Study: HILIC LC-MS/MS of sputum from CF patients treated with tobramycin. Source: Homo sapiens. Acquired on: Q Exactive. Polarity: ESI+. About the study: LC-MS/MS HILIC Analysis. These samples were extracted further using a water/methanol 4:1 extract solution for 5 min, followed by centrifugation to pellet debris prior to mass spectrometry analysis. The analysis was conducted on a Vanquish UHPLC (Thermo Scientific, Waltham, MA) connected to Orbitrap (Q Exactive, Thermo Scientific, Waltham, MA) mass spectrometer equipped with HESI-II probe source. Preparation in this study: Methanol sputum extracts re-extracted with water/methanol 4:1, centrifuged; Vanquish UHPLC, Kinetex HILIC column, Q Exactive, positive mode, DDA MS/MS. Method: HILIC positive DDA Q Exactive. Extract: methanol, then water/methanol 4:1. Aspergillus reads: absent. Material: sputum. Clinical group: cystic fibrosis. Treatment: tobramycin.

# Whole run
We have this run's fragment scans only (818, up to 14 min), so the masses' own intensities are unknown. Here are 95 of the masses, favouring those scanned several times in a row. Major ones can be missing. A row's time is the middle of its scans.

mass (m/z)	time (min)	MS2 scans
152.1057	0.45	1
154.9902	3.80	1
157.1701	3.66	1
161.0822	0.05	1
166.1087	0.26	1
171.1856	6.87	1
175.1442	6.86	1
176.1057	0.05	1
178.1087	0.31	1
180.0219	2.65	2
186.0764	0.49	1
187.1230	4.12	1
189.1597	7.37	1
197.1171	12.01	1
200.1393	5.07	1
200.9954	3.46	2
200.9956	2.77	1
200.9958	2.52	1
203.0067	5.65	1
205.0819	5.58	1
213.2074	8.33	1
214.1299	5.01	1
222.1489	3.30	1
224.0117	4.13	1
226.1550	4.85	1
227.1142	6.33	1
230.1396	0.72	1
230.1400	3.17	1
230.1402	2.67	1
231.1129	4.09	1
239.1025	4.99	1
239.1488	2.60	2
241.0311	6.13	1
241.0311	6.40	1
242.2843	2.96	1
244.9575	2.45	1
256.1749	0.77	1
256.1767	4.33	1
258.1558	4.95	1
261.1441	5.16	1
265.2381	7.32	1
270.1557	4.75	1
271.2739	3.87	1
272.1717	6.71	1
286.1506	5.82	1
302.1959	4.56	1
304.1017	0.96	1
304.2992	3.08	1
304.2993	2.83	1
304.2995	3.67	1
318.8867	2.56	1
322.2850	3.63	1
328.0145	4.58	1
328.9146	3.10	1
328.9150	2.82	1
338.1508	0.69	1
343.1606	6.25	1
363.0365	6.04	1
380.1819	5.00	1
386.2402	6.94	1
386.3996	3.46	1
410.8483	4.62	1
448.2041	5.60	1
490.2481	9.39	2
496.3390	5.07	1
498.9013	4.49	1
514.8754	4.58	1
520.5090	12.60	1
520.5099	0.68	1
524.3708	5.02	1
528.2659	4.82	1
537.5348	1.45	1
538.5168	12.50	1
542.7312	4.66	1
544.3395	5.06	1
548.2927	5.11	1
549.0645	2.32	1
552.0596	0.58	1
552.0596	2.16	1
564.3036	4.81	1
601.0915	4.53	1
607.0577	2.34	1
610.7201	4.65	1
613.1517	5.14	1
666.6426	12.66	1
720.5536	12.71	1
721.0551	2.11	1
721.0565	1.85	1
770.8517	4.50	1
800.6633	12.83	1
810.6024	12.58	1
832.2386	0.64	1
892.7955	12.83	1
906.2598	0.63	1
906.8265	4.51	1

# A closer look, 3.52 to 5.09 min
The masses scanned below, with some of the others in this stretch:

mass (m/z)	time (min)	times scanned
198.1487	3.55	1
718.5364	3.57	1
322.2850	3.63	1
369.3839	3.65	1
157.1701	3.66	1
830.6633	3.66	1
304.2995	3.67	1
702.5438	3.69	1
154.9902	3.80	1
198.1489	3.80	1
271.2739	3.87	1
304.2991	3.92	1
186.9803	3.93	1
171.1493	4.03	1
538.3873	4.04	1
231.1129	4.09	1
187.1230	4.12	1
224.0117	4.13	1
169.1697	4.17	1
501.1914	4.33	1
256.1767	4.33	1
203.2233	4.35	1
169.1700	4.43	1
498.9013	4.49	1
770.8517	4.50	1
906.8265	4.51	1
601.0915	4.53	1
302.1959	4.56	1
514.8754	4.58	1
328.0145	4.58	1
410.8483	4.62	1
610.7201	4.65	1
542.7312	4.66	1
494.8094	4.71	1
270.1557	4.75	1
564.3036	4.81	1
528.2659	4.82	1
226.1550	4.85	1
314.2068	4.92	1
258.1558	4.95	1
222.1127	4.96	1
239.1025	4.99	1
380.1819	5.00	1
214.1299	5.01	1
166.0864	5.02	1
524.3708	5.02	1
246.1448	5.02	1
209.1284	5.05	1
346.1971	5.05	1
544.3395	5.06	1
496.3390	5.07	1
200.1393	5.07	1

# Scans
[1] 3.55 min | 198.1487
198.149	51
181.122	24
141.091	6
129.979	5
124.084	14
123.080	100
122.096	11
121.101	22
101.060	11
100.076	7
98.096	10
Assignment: Composition C11H20NO2+; not identified further.
Peaks: 98.096 C6H12N+ (C5H8O2 lost) | 100.076 C5H10NO+ (C6H10O lost) | 101.060 C5H9O2+ (C6H11N lost) | 121.101 C9H13+ (C2H7NO2 lost) | 122.096 C8H12N+ (C3H8O2 lost) | 123.080 C8H11O+ (C3H9NO lost) | 141.091 C8H13O2+ (C3H7N lost) | 181.122 C11H17O2+ (NH3 lost) | 198.149 precursor

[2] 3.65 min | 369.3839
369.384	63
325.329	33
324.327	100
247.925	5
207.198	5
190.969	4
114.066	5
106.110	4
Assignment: Likely formula C23H48N2O ([M+H]+, ion C23H49N2O+).
Peaks: 324.327 C21H42NO+ (C2H7N lost) | 369.384 precursor
Chance of each structure for C23H48N2O [M+H]+: Stearamidopropyl dimethylamine, CCCCCCCCCCCCCCCCCC(=O)NCCCN(C)C: 43% | N-[3-(dimethylamino)propyl]-16-methylheptadecanamide, CC(C)CCCCCCCCCCCCCCC(=O)NCCCN(C)C: 10% | N-[1-(dimethylamino)propan-2-yl]octadecanamide, CCCCCCCCCCCCCCCCCC(=O)NC(C)CN(C)C: 5% | not listed: 42%

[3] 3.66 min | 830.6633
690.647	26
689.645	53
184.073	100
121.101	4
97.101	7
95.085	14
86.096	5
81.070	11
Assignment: Composition C47H93NO8P+; not identified further.
Peaks: 81.070 C6H9+ | 86.096 C5H12N+ | 95.085 C7H11+ | 97.101 C7H13+ | 121.101 C9H13+ | 184.073 C5H15NO4P+ | 689.645 C45H85O4+ (C2H8NO4P lost)

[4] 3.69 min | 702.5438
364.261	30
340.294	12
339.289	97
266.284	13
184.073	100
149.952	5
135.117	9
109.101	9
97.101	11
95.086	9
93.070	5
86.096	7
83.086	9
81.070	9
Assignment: Composition C39H77NO7P+; not identified further. Class: Glycerophospholipids.
Peaks: 81.070 C6H9+ | 83.086 C6H11+ | 86.096 C5H12N+ | 93.070 C7H9+ | 95.086 C7H11+ | 97.101 C7H13+ | 109.101 C8H13+ | 135.117 C10H15+ | 184.073 C5H15NO4P+ | 266.284 C18H36N+ | 339.289 C21H39O3+ | 364.261 C18H39NO4P+

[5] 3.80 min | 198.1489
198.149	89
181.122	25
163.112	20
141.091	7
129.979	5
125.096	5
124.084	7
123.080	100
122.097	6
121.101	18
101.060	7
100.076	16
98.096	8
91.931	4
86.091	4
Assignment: Composition C11H20NO2+; not identified further.
Peaks: 98.096 C6H12N+ (C5H8O2 lost) | 100.076 C5H10NO+ (C6H10O lost) | 101.060 C5H9O2+ (C6H11N lost) | 121.101 C9H13+ (C2H7NO2 lost) | 122.097 C8H12N+ (C3H8O2 lost) | 123.080 C8H11O+ (C3H9NO lost) | 125.096 C8H13O+ (C3H7NO lost) | 141.091 C8H13O2+ (C3H7N lost) | 163.112 C11H15O+ (H2O + NH3 lost) | 181.122 C11H17O2+ (NH3 lost) | 198.149 precursor

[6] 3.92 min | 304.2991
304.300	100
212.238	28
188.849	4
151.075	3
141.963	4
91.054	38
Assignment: Composition C21H38N+; not identified further. Class: Benzene and substituted derivatives.
Peaks: 91.054 C7H7+ | 212.238 C14H30N+ (C7H8 lost) | 304.300 precursor

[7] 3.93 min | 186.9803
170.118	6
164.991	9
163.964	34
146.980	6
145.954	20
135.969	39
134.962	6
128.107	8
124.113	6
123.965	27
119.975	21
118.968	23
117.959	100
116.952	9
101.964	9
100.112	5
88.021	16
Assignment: Reads as inorganic or metal-containing ion.

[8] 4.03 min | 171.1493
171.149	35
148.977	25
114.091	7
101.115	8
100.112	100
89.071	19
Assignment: Likely formula C9H18N2O ([M+H]+, ion C9H19N2O+).
Peaks: 89.071 C3H9N2O+ (C6H10 lost) | 100.112 C6H14N+ (C3H5NO lost) | 114.091 C6H12NO+ (C3H7N lost) | 171.149 precursor
Chance of each structure for C9H18N2O [M+H]+: 2-amino-N-cyclohexylpropanamide, CC(N)C(=O)NC1CCCCC1: 12% | 1-Cyclohexyl-3-ethylurea, CCNC(=O)NC1CCCCC1: 11% | not listed: 77%

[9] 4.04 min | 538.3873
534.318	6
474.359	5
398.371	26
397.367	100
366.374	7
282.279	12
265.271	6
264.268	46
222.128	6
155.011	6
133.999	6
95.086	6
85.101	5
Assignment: Fragments are those of a lysophosphatidylethanolamine. Mass fits LPE 22:0, C27H56NO7P, as [M+H]+.
Peaks: 85.101 C6H13+ | 95.086 C7H11+ | 155.011 C3H8O5P+ | 222.128 C16H16N+ | 264.268 C18H34N+ | 282.279 C18H36NO+ | 366.374 C24H48NO+ (C3H9O6P lost) | 397.367 C25H49O3+ (C2H8NO4P lost)

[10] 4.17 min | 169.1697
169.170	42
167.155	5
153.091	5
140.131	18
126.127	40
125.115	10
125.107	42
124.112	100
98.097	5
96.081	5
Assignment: Likely formula C10H20N2 ([M+H]+, ion C10H21N2+).
Peaks: 96.081 C6H10N+ (C4H11N lost) | 98.097 C6H12N+ (C4H9N lost) | 124.112 C8H14N+ (C2H7N lost) | 125.107 C7H13N2+ (C3H8 lost) | 126.127 C8H16N+ (C2H5N lost) | 169.170 precursor

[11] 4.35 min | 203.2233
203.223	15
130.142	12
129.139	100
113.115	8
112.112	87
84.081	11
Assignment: Spermine, NCCCNCCCCNCCCN or a close isomer (C10H26N4, [M+H]+).
Peaks: 84.081 C5H10N+ | 129.139 C7H17N2+ (C3H10N2 lost) | 203.223 precursor
Chance of each structure for C10H26N4 [M+H]+: Spermine, NCCCNCCCCNCCCN: 47% | not listed: 53%

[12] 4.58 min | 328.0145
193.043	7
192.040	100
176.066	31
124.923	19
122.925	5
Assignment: Ranked ion formulas (unconfirmed): C12H11ClN3O4S+ 0.11. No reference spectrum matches.

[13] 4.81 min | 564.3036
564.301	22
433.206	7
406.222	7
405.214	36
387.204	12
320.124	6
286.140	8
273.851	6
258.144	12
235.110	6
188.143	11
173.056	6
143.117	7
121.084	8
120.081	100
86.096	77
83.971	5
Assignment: Likely formula C27H41N5O8 ([M+H]+, ion C27H42N5O8+).
Peaks: 86.096 C5H12N+ | 120.081 C8H10N+ | 143.117 C7H15N2O+ | 173.056 C6H9N2O4+ | 188.143 C13H18N+ | 258.144 C11H20N3O4+ | 286.140 C12H20N3O5+ | 320.124 C15H18N3O5+ | 387.204 C20H27N4O4+ (C7H15NO4 lost) | 406.222 C22H32NO6+ (C5H10N4O2 lost) | 433.206 C21H29N4O6+ (C6H13NO2 lost) | 564.301 precursor

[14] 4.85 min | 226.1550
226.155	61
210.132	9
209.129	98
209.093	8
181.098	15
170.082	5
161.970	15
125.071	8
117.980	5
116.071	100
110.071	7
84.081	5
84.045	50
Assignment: Composition C11H20N3O2+; not identified further.
Peaks: 84.045 C4H6NO+ (C7H14N2O lost) | 84.081 C5H10N+ (C6H10N2O2 lost) | 110.071 C5H8N3+ (C6H12O2 lost) | 116.071 C5H10NO2+ (C6H10N2 lost) | 125.071 C6H9N2O+ (C5H11NO lost) | 181.098 C9H13N2O2+ (C2H7N lost) | 209.129 C11H17N2O2+ (NH3 lost) | 226.155 precursor

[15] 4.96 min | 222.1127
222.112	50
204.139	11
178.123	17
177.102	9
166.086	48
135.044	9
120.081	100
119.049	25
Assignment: [M+H]+ of C12H15NO3; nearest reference CCC(=O)NC(Cc1ccccc1)C(=O)O, or a close isomer.
Peaks: 119.049 C8H7O+ (C4H9NO2 lost) | 120.081 C8H10N+ (C4H6O3 lost) | 135.044 C8H7O2+ (C4H9NO lost) | 166.086 C9H12NO2+ (C3H4O lost) | 178.123 C11H16NO+ (CO2 lost) | 222.112 precursor

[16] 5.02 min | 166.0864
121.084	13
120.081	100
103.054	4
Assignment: Composition C9H12NO2+; not identified further. Possibly formed in the source.
Peaks: 103.054 C8H7+ (CH5NO2 lost) | 120.081 C8H10N+ (CH2O2 lost)

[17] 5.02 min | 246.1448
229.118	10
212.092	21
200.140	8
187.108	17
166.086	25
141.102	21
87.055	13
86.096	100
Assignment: Level 3: related to the [M+H]+ ion of aspartylleucine, CC(C)CC(NC(=O)C(N)CC(=O)O)C(=O)O, with +HN -O (-0.9840 Da). Ion C10H20N3O4+, neutral C10H19N3O4. The link is tentative.
Peaks: 86.096 C5H12N+ (C5H8N2O4 lost) | 87.055 C3H7N2O+ (C7H13NO3 lost) | 141.102 C7H13N2O+ (C3H7NO3 lost) | 166.086 C9H12NO2+ | 187.108 C8H15N2O3+ (C2H5NO lost) | 200.140 C9H18N3O2+ (CH2O2 lost) | 229.118 C10H17N2O4+ (NH3 lost)

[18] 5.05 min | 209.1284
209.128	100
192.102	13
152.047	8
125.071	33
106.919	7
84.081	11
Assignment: Composition C11H17N2O2+; not identified further.
Peaks: 84.081 C5H10N+ (C6H7NO2 lost) | 125.071 C6H9N2O+ (C5H8O lost) | 192.102 C11H14NO2+ (NH3 lost) | 209.128 precursor

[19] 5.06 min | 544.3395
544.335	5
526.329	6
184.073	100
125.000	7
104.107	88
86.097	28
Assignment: lysophosphatidylcholine; LPC 20:4; C28H50NO7P; [M+H]+.
Peaks: 86.097 C5H12N+ | 104.107 C5H14NO+ | 125.000 C2H6O4P+ | 184.073 C5H15NO4P+ | 526.329 C28H49NO6P+ (H2O lost) | 544.335 precursor

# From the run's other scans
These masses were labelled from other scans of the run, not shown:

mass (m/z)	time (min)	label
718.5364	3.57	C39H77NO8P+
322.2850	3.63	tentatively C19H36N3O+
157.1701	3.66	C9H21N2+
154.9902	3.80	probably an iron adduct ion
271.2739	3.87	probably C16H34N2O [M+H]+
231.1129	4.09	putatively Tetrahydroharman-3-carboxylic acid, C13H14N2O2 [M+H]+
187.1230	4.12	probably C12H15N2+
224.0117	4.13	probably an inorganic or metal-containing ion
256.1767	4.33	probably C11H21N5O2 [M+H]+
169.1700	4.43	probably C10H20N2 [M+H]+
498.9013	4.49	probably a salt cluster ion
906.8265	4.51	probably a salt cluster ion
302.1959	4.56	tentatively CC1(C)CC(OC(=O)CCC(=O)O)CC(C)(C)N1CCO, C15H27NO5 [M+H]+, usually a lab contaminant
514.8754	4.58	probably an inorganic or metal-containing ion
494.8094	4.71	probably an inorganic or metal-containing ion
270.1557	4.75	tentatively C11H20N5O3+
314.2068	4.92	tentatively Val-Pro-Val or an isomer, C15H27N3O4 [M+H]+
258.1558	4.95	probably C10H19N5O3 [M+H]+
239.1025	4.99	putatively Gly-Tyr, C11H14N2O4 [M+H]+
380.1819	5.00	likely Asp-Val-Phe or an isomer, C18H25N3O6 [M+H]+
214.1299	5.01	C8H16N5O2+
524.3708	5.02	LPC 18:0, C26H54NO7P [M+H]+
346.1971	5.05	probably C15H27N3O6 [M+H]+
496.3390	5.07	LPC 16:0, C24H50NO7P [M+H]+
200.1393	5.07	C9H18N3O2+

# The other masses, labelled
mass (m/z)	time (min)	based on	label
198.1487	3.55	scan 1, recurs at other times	C11H20NO2+ (perhaps background, or a peak's tail)
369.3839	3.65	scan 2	probably C23H48N2O [M+H]+
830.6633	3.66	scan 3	C47H93NO8P+
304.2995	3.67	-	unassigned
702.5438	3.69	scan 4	C39H77NO7P+
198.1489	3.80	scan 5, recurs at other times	C11H20NO2+ (perhaps background, or a peak's tail)
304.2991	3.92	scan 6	C21H38N+
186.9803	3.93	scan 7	probably an inorganic or metal-containing ion
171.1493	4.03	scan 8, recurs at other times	probably C9H18N2O [M+H]+ (perhaps background, or a peak's tail)
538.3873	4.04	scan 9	LPE 22:0, C27H56NO7P [M+H]+
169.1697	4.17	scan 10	probably C10H20N2 [M+H]+
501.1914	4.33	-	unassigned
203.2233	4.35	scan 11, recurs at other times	Spermine or an isomer, C10H26N4 [M+H]+ (perhaps background, or a peak's tail)
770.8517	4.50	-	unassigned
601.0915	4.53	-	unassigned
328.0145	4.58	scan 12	unassigned
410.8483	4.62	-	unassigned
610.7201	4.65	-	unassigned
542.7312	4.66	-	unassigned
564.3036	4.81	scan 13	probably C27H41N5O8 [M+H]+
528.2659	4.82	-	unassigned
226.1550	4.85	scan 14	C11H20N3O2+
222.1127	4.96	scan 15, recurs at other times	tentatively CCC(=O)NC(Cc1ccccc1)C(=O)O or an isomer, C12H15NO3 [M+H]+ (perhaps background, or a peak's tail)
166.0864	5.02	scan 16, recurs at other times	C9H12NO2+ (perhaps background, or a peak's tail)
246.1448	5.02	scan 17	probably C10H19N3O4 [M+H]+
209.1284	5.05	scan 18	C11H17N2O2+
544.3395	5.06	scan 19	LPC 20:4, C28H50NO7P [M+H]+